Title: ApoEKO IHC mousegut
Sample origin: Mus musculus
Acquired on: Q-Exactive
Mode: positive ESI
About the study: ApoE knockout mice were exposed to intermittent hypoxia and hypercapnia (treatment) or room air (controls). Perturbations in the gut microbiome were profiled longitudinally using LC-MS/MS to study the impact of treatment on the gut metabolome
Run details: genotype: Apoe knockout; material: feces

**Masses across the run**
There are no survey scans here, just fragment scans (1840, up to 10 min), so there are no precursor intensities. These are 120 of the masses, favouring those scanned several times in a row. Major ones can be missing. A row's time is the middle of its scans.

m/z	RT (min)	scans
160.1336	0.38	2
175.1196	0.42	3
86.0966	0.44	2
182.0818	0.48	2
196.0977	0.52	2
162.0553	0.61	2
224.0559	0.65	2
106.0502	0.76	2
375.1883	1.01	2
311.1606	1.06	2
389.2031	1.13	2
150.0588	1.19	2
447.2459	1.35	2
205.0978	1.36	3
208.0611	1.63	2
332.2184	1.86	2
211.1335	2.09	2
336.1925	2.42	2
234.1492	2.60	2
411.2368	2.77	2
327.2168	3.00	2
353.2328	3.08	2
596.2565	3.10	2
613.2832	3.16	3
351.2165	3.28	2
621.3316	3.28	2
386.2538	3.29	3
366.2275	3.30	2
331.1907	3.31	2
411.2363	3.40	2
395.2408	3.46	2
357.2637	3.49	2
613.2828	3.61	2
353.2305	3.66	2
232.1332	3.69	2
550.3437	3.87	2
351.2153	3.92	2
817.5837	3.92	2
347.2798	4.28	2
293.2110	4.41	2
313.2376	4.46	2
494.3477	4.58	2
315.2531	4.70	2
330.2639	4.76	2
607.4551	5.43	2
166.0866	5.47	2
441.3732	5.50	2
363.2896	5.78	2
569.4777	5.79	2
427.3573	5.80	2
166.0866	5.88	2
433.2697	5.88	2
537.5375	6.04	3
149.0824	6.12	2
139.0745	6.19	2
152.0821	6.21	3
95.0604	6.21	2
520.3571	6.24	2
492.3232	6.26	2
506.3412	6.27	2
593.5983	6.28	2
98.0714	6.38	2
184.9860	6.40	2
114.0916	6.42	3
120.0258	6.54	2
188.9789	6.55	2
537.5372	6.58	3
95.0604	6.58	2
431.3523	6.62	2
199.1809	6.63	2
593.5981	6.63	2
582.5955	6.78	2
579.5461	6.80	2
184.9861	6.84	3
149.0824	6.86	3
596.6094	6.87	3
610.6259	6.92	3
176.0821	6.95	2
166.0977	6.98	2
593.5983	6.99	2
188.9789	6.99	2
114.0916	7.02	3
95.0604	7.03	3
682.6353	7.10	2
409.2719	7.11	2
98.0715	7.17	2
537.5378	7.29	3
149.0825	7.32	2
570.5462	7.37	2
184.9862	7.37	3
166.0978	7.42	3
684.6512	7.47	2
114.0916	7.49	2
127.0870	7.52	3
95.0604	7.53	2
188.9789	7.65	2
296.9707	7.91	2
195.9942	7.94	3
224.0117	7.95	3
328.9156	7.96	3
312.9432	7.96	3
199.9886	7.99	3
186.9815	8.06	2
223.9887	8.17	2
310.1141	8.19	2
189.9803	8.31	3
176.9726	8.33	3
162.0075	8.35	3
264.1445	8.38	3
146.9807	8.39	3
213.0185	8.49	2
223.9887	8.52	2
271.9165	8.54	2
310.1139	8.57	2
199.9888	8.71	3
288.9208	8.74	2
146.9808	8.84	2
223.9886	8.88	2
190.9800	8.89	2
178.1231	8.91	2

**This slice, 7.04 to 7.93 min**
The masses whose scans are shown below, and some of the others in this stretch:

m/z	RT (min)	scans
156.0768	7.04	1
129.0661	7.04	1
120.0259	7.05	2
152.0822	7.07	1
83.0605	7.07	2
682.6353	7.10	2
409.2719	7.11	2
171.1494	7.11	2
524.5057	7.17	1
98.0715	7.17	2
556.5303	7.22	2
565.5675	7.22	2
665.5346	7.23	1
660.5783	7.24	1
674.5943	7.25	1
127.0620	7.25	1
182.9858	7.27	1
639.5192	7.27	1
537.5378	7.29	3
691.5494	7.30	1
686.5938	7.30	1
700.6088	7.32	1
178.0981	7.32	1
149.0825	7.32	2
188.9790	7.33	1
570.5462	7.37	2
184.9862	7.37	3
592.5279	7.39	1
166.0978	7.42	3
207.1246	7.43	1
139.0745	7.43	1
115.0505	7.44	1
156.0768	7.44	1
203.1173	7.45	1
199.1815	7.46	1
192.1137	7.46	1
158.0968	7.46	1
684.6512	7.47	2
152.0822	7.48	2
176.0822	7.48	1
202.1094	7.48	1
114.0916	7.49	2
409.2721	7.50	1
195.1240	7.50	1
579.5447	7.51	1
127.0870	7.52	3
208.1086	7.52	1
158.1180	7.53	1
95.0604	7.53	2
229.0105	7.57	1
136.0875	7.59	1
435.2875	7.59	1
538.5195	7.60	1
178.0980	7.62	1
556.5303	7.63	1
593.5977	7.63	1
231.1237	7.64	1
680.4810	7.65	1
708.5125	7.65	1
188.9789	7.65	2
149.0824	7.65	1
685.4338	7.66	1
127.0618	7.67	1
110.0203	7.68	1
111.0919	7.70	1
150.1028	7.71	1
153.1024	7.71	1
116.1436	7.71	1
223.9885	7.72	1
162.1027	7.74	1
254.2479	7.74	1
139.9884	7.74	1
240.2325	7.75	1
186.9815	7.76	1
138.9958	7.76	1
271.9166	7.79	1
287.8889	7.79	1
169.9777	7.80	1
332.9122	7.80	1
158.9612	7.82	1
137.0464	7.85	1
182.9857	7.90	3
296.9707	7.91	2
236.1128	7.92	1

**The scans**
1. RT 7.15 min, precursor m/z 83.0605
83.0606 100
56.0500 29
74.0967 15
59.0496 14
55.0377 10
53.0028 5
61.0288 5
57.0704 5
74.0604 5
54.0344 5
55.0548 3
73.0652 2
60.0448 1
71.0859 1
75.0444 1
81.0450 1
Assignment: C4H7N2+; most likely C4H6N2 as [M+H]+. No structure assigned.

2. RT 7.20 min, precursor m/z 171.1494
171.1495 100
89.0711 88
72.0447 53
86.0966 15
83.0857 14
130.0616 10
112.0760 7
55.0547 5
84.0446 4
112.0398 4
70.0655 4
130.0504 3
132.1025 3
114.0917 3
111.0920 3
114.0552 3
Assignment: C9H19N2O+; most likely C9H18N2O as [M+H]+. No structure assigned. Confidence 0.90.
Possible structures for C9H18N2O [M+H]+ (probability):
3-Cyclohexyl-1,1-dimethylurea, CN(C)C(=O)NC1CCCCC1 45%
none of these 55%
Fragment ions:
55.0547 C4H7+ loss of C5H12N2O
72.0447 C3H6NO+ loss of C6H13N
83.0857 C6H11+ loss of C3H8N2O
84.0446 C4H6NO+ loss of C5H13N
86.0966 C5H12N+ loss of C4H7NO
89.0711 C3H9N2O+ loss of C6H10
112.0760 C6H10NO+ loss of C3H9N
171.1495 C9H19N2O+ precursor

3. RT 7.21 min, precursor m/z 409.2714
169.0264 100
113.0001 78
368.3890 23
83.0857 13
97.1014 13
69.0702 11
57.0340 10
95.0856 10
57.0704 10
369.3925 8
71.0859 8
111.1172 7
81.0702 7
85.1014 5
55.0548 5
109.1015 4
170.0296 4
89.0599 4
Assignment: C20H42O6P+; most likely C20H41O6P as [M+H]+. No structure assigned. Confidence 0.89.
Possible structures for C20H41O6P [M+H]+ (probability):
CCCCCCCCCCCCCCCC1OCC(COP(=O)(O)OC)O1 (in silico) 19%
none of these 81%
Fragment ions:
55.0548 C4H7+
57.0340 C3H5O+
57.0704 C4H9+
69.0702 C5H9+
71.0859 C5H11+
81.0702 C6H9+
83.0857 C6H11+
85.1014 C6H13+
95.0856 C7H11+
97.1014 C7H13+
109.1015 C8H13+
111.1172 C8H15+
113.0001 CH6O4P+
169.0264 C4H10O5P+

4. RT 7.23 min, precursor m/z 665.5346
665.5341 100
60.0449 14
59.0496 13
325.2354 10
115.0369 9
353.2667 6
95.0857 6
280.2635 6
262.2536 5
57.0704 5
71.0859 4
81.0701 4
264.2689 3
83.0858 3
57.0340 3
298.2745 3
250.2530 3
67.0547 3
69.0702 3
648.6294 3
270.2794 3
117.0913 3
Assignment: Ion formula probably C38H74NaO7+. Confidence 0.73.
Fragment ions:
57.0340 C3H5O+
57.0704 C4H9+
59.0496 C3H7O+
67.0547 C5H7+
69.0702 C5H9+
71.0859 C5H11+
81.0701 C6H9+
83.0858 C6H11+
95.0857 C7H11+
115.0369 C3H8NaO3+
117.0913 C6H13O2+
325.2354 C17H34NaO4+
353.2667 C19H38NaO4+
665.5341 C38H74NaO7+ precursor

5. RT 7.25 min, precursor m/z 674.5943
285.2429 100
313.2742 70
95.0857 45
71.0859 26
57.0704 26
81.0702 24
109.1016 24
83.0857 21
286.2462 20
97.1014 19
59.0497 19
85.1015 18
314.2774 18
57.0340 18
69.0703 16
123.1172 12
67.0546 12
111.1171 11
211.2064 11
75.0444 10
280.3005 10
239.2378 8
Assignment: C39H80NO7+; most likely C39H76O7 as [M+NH4]+. No structure assigned. Confidence 0.71.
Fragment ions:
57.0340 C3H5O+
57.0704 C4H9+
59.0497 C3H7O+
67.0546 C5H7+
69.0703 C5H9+
71.0859 C5H11+
75.0444 C3H7O2+
81.0702 C6H9+
83.0857 C6H11+
85.1015 C6H13+
95.0857 C7H11+
97.1014 C7H13+
109.1016 C8H13+
111.1171 C8H15+
123.1172 C9H15+
211.2064 C14H27O+
239.2378 C16H31O+
280.3005 C19H38N+
285.2429 C17H33O3+
313.2742 C19H37O3+

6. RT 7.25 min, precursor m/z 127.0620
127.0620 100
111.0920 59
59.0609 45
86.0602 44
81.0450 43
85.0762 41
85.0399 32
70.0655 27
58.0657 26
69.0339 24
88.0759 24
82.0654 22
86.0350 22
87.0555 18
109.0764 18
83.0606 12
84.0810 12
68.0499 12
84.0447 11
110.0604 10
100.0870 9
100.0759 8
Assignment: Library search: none. Formula: undetermined. Small ions: 110.0604 C6H8NO+, 88.0759 C4H10NO+, 86.0602 C4H8NO+, 85.0399 C3H5N2O+, 84.0447 C4H6NO+, 83.0606 C4H7N2+, 82.0654 C5H8N+, 81.0450 C4H5N2+, 70.0655 C4H8N+, 69.0339 C4H5O+, 68.0499 C4H6N+, 59.0609 C2H7N2+, 58.0657 C3H8N+. Commonly read as 84.0447 (glutamate or glutamine fragment), 70.0655 (proline immonium), though other structures fit.

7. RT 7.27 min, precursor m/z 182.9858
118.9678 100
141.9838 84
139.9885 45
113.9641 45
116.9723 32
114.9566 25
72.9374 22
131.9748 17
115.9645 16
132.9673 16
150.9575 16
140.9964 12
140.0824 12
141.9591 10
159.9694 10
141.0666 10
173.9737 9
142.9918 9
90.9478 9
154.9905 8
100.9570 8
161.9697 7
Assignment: Likely inorganic or metal-containing ion. Confidence 0.80.

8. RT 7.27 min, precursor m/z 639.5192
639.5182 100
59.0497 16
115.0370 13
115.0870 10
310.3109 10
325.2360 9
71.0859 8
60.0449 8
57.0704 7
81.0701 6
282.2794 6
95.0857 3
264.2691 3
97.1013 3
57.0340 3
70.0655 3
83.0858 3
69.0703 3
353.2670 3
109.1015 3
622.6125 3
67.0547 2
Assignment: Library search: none. Formula: undetermined. Small ions: 115.0870 C5H11N2O+, 109.1015 C8H13+, 97.1013 C7H13+, 95.0857 C7H11+, 83.0858 C6H11+, 81.0701 C6H9+, 71.0859 C5H11+, 70.0655 C4H8N+, 69.0703 C5H9+, 67.0547 C5H7+, 60.0449 C2H6NO+, 59.0497 C3H7O+, 57.0704 C4H9+, 57.0340 C3H5O+. Commonly read as 70.0655 (proline immonium), though other structures fit.

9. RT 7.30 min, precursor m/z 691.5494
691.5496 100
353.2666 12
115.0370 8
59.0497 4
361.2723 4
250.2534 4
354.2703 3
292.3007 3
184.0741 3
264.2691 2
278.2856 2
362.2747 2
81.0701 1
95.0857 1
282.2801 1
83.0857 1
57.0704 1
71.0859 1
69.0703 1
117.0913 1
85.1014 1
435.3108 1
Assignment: C40H76NaO7+; most likely C40H76O7 as [M+Na]+. No structure assigned. Confidence 0.70.
Fragment ions:
57.0704 C4H9+
59.0497 C3H7O+
69.0703 C5H9+
71.0859 C5H11+
81.0701 C6H9+
83.0857 C6H11+
85.1014 C6H13+
95.0857 C7H11+
115.0370 C3H8NaO3+
117.0913 C6H13O2+
353.2666 C19H38NaO4+
361.2723 C21H38NaO3+
691.5496 C40H76NaO7+ precursor

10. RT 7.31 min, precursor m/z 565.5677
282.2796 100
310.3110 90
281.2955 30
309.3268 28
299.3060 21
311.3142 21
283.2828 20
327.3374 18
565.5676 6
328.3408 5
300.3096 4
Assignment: [M+H]+ of C36H72N2O2; probably N-[2-(hexadecanoylamino)ethyl]octadecanamide, CCCCCCCCCCCCCCCCCC(=O)NCCNC(=O)CCCCCCCCCCCCCCC or a near isomer. Confidence 0.73. Likely class: Fatty Acyls.
Fragment ions:
281.2955 C18H37N2+
282.2796 C18H36NO+
299.3060 C18H39N2O+
309.3268 C20H41N2+
310.3110 C20H40NO+
327.3374 C20H43N2O+
565.5676 C36H73N2O2+ precursor

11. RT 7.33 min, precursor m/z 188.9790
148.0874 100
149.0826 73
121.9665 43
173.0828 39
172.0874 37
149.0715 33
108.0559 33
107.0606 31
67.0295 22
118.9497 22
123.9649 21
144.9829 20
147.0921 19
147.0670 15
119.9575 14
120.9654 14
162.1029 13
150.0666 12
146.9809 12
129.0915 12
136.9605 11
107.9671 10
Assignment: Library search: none. Formula: undetermined.

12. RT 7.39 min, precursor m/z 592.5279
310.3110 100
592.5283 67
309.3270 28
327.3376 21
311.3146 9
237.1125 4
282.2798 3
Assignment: Probably Cer 35:0;O3, C35H71NO4, as [M+Na]+. This ion alone may not settle the call. Confidence 0.89.
Fragment ions:
310.3110 C20H40NO+
592.5283 C35H71NNaO4+ precursor

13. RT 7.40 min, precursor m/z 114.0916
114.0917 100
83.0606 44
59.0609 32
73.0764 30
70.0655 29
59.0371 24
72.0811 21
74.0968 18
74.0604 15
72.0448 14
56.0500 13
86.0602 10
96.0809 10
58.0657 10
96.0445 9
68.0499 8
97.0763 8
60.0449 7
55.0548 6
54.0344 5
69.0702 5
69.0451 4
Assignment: C6H12NO+; most likely C6H11NO as [M+H]+. No structure assigned. Confidence 0.77.
Possible structures for C6H11NO [M+H]+ (probability):
Caprolactam, OC1=NCCCCC1 48%
3-iminohexan-2-one, CCCC(=N)C(C)=O 6%
none of these 46%
Fragment ions:
54.0344 C3H4N+ loss of C3H8O
55.0548 C4H7+ loss of C2H5NO
56.0500 C3H6N+ loss of C3H6O
58.0657 C3H8N+ loss of C3H4O
60.0449 C2H6NO+ loss of C4H6
68.0499 C4H6N+ loss of C2H6O
69.0702 C5H9+ loss of CH3NO
70.0655 C4H8N+ loss of C2H4O
72.0448 C3H6NO+ loss of C3H6
72.0811 C4H10N+ loss of C2H2O
74.0604 C3H8NO+ loss of C3H4
86.0602 C4H8NO+ loss of C2H4
96.0809 C6H10N+ loss of H2O
114.0917 C6H12NO+ precursor

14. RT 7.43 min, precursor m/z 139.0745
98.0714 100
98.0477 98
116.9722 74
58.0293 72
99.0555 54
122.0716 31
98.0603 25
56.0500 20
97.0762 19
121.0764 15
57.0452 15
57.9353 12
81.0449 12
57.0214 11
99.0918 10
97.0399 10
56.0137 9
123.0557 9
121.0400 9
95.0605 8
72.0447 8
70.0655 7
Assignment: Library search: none. Formula: undetermined. Small ions: 123.0557 C6H7N2O+, 122.0716 C6H8N3+, 99.0555 C4H7N2O+, 98.0714 C4H8N3+, 98.0603 C5H8NO+, 97.0762 C5H9N2+, 97.0399 C4H5N2O+, 95.0605 C5H7N2+, 81.0449 C4H5N2+, 72.0447 C3H6NO+, 70.0655 C4H8N+.

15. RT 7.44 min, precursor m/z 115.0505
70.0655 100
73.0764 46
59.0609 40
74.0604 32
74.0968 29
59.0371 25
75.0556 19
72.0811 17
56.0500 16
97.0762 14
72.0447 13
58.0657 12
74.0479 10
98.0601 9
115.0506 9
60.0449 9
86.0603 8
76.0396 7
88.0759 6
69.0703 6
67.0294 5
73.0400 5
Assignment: Ion formula probably C4H7N2O2+. This spectrum alone may not be enough to confirm it.

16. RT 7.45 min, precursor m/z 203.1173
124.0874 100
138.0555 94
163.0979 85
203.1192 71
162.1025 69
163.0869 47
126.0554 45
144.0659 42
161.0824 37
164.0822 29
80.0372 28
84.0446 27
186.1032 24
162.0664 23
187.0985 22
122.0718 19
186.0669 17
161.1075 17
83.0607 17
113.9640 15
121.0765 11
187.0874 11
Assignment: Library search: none. Formula: undetermined. Mass differences fit C2H2O to 161.1075. Small ions: 163.0979 C8H11N4+, 162.1025 C9H12N3+, 161.1075 C10H13N2+, 161.0824 C8H9N4+, 144.0659 C6H10NO3+, 121.0765 C7H9N2+, 84.0446 C4H6NO+, 83.0607 C4H7N2+. Commonly read as 84.0446 (glutamate or glutamine fragment), though other structures fit.

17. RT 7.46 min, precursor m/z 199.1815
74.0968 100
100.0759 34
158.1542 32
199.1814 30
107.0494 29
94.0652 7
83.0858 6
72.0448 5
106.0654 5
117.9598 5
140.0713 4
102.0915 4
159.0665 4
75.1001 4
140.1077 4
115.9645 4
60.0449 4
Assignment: Ion formula probably C11H23N2O+. Confidence 0.87. Likely class: Organic carbonic acids and derivatives.
Fragment ions:
72.0448 C3H6NO+ loss of C8H17N
74.0968 C4H12N+ loss of C7H11NO
83.0858 C6H11+ loss of C5H12N2O
94.0652 C6H8N+
100.0759 C5H10NO+ loss of C6H13N
102.0915 C5H12NO+ loss of C6H11N
106.0654 C7H8N+
107.0494 C7H7O+
158.1542 C9H20NO+ loss of C2H3N
199.1814 C11H23N2O+ precursor

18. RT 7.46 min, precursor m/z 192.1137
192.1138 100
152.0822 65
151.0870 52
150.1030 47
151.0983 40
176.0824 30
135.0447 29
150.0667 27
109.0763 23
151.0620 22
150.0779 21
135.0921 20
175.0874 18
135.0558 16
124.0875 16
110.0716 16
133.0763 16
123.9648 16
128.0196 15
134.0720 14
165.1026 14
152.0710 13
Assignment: Ion formula probably C10H14N3O+. This spectrum alone may not be enough to confirm it. Confidence 0.68.
Fragment ions:
109.0763 C6H9N2+ loss of C4H5NO
110.0716 C5H8N3+ loss of C5H6O
124.0875 C6H10N3+ loss of C4H4O
133.0763 C8H9N2+ loss of C2H5NO
134.0720 C7H8N3+ loss of C3H6O
135.0558 C7H7N2O+ loss of C3H7N
135.0921 C8H11N2+ loss of C2H3NO
150.0667 C7H8N3O+ loss of C3H6
150.1030 C8H12N3+ loss of C2H2O
151.0870 C8H11N2O+ loss of C2H3N
152.0822 C7H10N3O+ loss of C3H4
165.1026 C9H13N2O+ loss of HCN
175.0874 C10H11N2O+ loss of NH3
176.0824 C9H10N3O+ loss of CH4
192.1138 C10H14N3O+ precursor

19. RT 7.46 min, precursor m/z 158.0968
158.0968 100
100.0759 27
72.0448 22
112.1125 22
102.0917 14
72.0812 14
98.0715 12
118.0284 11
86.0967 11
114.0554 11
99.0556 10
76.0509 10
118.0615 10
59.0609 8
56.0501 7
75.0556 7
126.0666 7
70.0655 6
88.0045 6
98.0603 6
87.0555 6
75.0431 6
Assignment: Ion formula probably C11H12N+. This spectrum alone may not be enough to confirm it.

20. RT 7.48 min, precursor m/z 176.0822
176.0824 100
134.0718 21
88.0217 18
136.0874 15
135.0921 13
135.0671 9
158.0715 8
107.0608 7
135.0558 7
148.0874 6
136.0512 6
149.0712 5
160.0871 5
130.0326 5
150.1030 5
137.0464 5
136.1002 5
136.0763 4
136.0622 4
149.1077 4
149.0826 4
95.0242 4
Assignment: Ion formula probably C9H10N3O+. Confidence 0.52.
Fragment ions:
95.0242 C4H3N2O+ loss of C5H7N
107.0608 C6H7N2+ loss of C3H3NO
134.0718 C7H8N3+ loss of C2H2O
135.0558 C7H7N2O+ loss of C2H3N
136.0512 C6H6N3O+ loss of C3H4
136.0763 C8H10NO+ loss of CN2
148.0874 C8H10N3+ loss of CO
149.0712 C8H9N2O+ loss of HCN
158.0715 C9H8N3+ loss of H2O
176.0824 C9H10N3O+ precursor

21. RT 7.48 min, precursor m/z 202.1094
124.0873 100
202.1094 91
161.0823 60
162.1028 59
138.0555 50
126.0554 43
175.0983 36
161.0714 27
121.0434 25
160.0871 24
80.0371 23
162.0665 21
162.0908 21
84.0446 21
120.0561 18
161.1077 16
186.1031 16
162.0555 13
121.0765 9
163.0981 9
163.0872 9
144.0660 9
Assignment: Ion formula probably C10H12N5+. This spectrum alone may not be enough to confirm it. Confidence 0.53.
Fragment ions:
80.0371 C4H4N2+•
120.0561 C6H6N3+ loss of C4H6N2
121.0765 C7H9N2+ loss of C3H3N3
124.0873 C6H10N3+ loss of C4H2N2
160.0871 C9H10N3+ loss of CH2N2
161.0823 C8H9N4+ loss of C2H3N
162.0908 C8H10N4+•
162.1028 C9H12N3+ loss of CN2
163.0981 C8H11N4+ loss of C2HN
175.0983 C9H11N4+ loss of HCN
202.1094 C10H12N5+ precursor

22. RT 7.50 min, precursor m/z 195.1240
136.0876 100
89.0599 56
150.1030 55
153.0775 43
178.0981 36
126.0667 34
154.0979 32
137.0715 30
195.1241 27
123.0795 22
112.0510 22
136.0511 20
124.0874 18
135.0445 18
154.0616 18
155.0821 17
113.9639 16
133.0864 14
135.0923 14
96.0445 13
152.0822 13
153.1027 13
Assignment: Ion formula probably C9H15N4O+. This ion alone may not settle the call. Confidence 0.85.
Fragment ions:
96.0445 C5H6NO+ loss of C4H9N3
112.0510 C4H6N3O+ loss of C5H9N
123.0795 C6H9N3+•
124.0874 C6H10N3+ loss of C3H5NO
126.0667 C5H8N3O+ loss of C4H7N
135.0923 C8H11N2+ loss of CH4N2O
136.0511 C6H6N3O+ loss of C3H9N
136.0876 C7H10N3+ loss of C2H5NO
137.0715 C7H9N2O+ loss of C2H6N2
150.1030 C8H12N3+ loss of CH3NO
152.0822 C7H10N3O+ loss of C2H5N
153.0775 C6H9N4O+ loss of C3H6
153.1027 C8H13N2O+ loss of CH2N2
154.0979 C7H12N3O+ loss of C2H3N
178.0981 C9H12N3O+ loss of NH3
195.1241 C9H15N4O+ precursor

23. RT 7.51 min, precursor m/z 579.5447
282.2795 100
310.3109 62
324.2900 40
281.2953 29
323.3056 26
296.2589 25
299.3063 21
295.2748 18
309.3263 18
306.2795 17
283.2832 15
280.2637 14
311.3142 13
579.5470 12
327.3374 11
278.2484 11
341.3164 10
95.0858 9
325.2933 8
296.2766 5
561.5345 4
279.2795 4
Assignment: C36H71N2O3+; most likely C36H70N2O3 as [M+H]+. No structure assigned. Confidence 0.82.
Possible structures for C36H70N2O3 [M+H]+ (probability):
CCCCCCCCCCCCCCCC(=O)NCCN(C(C)=O)C(=O)CCCCCCCCCCCCCCC (in silico) 13%
CCCCCCCCCCCCCCCC(=O)N(CCNC(C)=O)C(=O)CCCCCCCCCCCCCCC (in silico) 3%
none of these 84%
Fragment ions:
95.0858 C7H11+
278.2484 C18H32NO+
279.2795 C18H35N2+
280.2637 C18H34NO+
281.2953 C18H37N2+
282.2795 C18H36NO+
295.2748 C18H35N2O+
296.2589 C18H34NO2+
299.3063 C18H39N2O+
306.2795 C20H36NO+
309.3263 C20H41N2+
310.3109 C20H40NO+
323.3056 C20H39N2O+
324.2900 C20H38NO2+
327.3374 C20H43N2O+
341.3164 C20H41N2O2+
579.5470 C36H71N2O3+ precursor

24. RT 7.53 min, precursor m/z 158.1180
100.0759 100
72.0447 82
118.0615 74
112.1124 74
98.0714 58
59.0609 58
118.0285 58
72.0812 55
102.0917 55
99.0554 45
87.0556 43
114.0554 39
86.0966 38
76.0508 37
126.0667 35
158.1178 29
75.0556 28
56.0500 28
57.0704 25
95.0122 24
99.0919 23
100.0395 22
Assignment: C8H16NO2+; most likely C8H15NO2 as [M+H]+. No structure assigned. Confidence 0.90.
Fragment ions:
56.0500 C3H6N+ loss of C5H10O2
57.0704 C4H9+ loss of C4H7NO2
72.0447 C3H6NO+ loss of C5H10O
72.0812 C4H10N+ loss of C4H6O2
86.0966 C5H12N+ loss of C3H4O2
100.0395 C4H6NO2+ loss of C4H10
100.0759 C5H10NO+ loss of C3H6O
102.0917 C5H12NO+ loss of C3H4O
112.1124 C7H14N+ loss of CH2O2
114.0554 C5H8NO2+ loss of C3H8
158.1178 C8H16NO2+ precursor

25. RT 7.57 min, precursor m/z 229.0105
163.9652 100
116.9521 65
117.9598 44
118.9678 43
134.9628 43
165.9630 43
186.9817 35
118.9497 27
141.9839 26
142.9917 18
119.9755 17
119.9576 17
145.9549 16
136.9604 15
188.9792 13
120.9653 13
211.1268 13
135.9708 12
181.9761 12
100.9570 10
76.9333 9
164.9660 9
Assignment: Likely inorganic or metal-containing ion. Confidence 0.80.

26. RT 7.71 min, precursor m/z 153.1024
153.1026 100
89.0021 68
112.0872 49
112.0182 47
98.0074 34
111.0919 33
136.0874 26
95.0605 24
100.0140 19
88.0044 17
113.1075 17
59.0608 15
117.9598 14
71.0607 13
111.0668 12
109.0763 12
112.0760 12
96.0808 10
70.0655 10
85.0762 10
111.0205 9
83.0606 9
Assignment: Ion formula probably C8H13N2O+.

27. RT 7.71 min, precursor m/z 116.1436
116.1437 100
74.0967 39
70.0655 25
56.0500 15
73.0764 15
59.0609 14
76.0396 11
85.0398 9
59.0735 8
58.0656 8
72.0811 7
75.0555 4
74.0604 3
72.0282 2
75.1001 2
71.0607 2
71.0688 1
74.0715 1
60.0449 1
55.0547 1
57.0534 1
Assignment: Ion formula probably C7H18N+.

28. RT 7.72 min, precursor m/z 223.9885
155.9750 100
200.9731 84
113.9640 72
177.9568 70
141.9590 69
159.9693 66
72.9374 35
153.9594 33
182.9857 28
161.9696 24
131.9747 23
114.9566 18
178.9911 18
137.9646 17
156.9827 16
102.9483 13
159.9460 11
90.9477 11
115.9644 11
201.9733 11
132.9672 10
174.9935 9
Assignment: Likely inorganic or metal-containing ion. Confidence 0.80.

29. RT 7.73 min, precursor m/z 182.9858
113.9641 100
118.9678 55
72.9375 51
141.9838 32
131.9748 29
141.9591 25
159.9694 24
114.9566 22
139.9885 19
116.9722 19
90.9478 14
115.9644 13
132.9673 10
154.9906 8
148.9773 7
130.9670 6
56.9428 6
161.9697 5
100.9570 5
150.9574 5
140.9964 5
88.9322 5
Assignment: Likely inorganic or metal-containing ion. Confidence 0.80.

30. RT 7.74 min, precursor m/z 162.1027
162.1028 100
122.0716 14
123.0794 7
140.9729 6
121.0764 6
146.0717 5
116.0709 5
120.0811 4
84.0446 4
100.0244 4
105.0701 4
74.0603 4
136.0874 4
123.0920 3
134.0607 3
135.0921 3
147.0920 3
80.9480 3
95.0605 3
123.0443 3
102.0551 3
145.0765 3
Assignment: Ion formula probably C9H12N3+. Confidence 0.90.
Fragment ions:
95.0605 C5H7N2+ loss of C4H5N
105.0701 C8H9+ loss of CH3N3
120.0811 C8H10N+ loss of CH2N2
121.0764 C7H9N2+ loss of C2H3N
122.0716 C6H8N3+ loss of C3H4
123.0794 C6H9N3+•
123.0920 C7H11N2+ loss of C2HN
135.0921 C8H11N2+ loss of HCN
136.0874 C7H10N3+ loss of C2H2
145.0765 C9H9N2+ loss of NH3
146.0717 C8H8N3+ loss of CH4
162.1028 C9H12N3+ precursor

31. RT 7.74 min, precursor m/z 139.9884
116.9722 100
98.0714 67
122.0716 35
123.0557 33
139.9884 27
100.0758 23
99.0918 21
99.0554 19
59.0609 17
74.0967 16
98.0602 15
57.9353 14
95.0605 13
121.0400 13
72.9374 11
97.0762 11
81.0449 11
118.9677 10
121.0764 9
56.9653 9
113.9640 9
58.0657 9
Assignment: Likely inorganic or metal-containing ion. A better scan would help confirm this. Confidence 0.78.

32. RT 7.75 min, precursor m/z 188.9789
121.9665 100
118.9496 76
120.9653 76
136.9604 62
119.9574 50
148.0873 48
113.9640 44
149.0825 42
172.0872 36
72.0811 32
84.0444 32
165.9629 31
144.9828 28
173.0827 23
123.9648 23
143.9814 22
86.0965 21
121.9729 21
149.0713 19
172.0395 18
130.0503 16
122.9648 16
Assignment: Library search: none. Formula: undetermined.

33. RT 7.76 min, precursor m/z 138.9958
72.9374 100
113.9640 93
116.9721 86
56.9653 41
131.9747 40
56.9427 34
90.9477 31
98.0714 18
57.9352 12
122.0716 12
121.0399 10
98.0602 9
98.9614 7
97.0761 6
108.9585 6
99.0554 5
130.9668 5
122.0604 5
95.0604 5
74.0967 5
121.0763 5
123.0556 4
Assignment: Likely inorganic or metal-containing ion. Confidence 0.80.

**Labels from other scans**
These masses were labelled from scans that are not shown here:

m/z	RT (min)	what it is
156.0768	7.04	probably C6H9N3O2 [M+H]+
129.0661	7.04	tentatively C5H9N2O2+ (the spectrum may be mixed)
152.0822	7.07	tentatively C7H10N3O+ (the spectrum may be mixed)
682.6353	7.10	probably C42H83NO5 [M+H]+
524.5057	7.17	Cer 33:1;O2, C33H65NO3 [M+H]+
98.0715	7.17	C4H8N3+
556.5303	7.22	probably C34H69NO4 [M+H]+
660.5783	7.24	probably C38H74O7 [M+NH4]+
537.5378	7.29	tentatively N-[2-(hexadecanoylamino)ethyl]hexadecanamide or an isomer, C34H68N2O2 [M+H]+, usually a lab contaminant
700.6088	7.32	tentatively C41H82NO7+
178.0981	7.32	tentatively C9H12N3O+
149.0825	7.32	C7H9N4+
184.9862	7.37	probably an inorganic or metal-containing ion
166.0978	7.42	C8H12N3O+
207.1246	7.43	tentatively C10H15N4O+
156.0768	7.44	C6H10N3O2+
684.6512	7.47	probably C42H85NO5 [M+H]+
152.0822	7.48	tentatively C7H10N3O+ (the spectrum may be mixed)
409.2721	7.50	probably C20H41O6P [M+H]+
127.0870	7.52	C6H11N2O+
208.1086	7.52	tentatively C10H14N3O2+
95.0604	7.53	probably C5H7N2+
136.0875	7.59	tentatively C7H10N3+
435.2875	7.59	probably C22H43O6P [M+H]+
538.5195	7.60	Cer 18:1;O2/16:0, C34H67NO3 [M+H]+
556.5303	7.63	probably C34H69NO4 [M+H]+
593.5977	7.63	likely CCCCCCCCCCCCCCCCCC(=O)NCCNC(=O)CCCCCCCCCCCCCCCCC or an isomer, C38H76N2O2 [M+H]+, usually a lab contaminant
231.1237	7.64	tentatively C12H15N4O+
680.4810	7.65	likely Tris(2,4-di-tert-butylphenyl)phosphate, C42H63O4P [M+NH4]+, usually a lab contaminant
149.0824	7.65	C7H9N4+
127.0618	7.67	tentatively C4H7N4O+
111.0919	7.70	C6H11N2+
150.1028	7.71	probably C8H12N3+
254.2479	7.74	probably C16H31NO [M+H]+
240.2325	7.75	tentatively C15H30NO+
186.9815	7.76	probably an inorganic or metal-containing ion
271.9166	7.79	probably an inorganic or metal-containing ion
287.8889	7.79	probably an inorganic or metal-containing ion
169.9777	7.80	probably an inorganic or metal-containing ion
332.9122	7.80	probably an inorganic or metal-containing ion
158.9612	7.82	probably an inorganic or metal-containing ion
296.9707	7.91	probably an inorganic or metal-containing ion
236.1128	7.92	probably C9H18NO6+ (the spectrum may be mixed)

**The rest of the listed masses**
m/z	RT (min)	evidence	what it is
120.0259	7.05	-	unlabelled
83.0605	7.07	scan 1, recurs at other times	probably C4H6N2 [M+H]+ (perhaps background, or a peak's tail)
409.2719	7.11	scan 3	probably C20H41O6P [M+H]+
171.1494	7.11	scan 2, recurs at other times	probably C9H18N2O [M+H]+ (perhaps background, or a peak's tail)
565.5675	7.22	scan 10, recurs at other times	likely N-[2-(hexadecanoylamino)ethyl]octadecanamide or an isomer, C36H72N2O2 [M+H]+, usually a lab contaminant (perhaps background, or a peak's tail)
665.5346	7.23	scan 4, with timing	probably [M+Na]+ of the molecule that gives 660.5783 (C38H74O7)
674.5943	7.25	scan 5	probably C39H76O7 [M+NH4]+
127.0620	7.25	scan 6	unlabelled
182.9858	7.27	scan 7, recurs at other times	probably an inorganic or metal-containing ion (perhaps background, or a peak's tail)
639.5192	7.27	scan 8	unlabelled
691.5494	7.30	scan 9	probably C40H76O7 [M+Na]+
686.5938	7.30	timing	probably [M+NH4]+ of the molecule that gives 691.5494 (C40H76O7)
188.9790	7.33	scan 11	unlabelled
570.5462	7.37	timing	probably [M+H]+ of the molecule that gives 592.5279 (likely Cer 35:0;O3)
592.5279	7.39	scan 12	likely Cer 35:0;O3, C35H71NO4 [M+Na]+
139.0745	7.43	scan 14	unlabelled
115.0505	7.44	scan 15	tentatively C4H7N2O2+
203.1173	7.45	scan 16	unlabelled
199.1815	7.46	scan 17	tentatively C11H23N2O+
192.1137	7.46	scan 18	tentatively C10H14N3O+
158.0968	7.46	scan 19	tentatively C11H12N+
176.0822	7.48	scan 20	tentatively C9H10N3O+
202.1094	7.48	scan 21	tentatively C10H12N5+
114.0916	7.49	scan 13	probably C6H11NO [M+H]+
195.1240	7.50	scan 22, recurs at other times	tentatively C9H15N4O+ (perhaps background, or a peak's tail)
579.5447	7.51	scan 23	probably C36H70N2O3 [M+H]+
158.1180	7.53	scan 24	probably C8H15NO2 [M+H]+
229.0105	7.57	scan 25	probably an inorganic or metal-containing ion
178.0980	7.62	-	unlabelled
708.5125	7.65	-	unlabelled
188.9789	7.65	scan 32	unlabelled
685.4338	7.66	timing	probably [M+Na]+ of the molecule that gives 680.4810 (likely Tris(2,4-di-tert-butylphenyl)phosphate), usually a lab contaminant
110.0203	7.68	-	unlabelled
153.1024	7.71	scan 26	tentatively C8H13N2O+
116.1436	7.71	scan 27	tentatively C7H18N+
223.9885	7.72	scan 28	probably an inorganic or metal-containing ion
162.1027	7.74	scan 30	tentatively C9H12N3+
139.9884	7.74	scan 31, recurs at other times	probably an inorganic or metal-containing ion (perhaps background, or a peak's tail)
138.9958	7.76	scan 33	probably an inorganic or metal-containing ion
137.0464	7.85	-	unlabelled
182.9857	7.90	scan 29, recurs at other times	probably an inorganic or metal-containing ion (perhaps background, or a peak's tail)

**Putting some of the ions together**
- At 7.24 min, 2 masses probably come from one molecule, C38H74O7: 660.5783 [M+NH4]+ and 665.5346 [M+Na]+.
- At 7.30 min, 2 masses probably come from one molecule, C40H76O7: 691.5494 [M+Na]+ and 686.5938 [M+NH4]+.
- At 7.39 min, 2 masses probably come from one molecule, likely Cer 35:0;O3 (C35H71NO4): 592.5279 [M+Na]+ and 570.5462 [M+H]+.
- At 7.65 min, 2 masses probably come from one molecule, likely Tris(2,4-di-tert-butylphenyl)phosphate (C42H63O4P), usually a lab contaminant: 680.4810 [M+NH4]+ and 685.4338 [M+Na]+.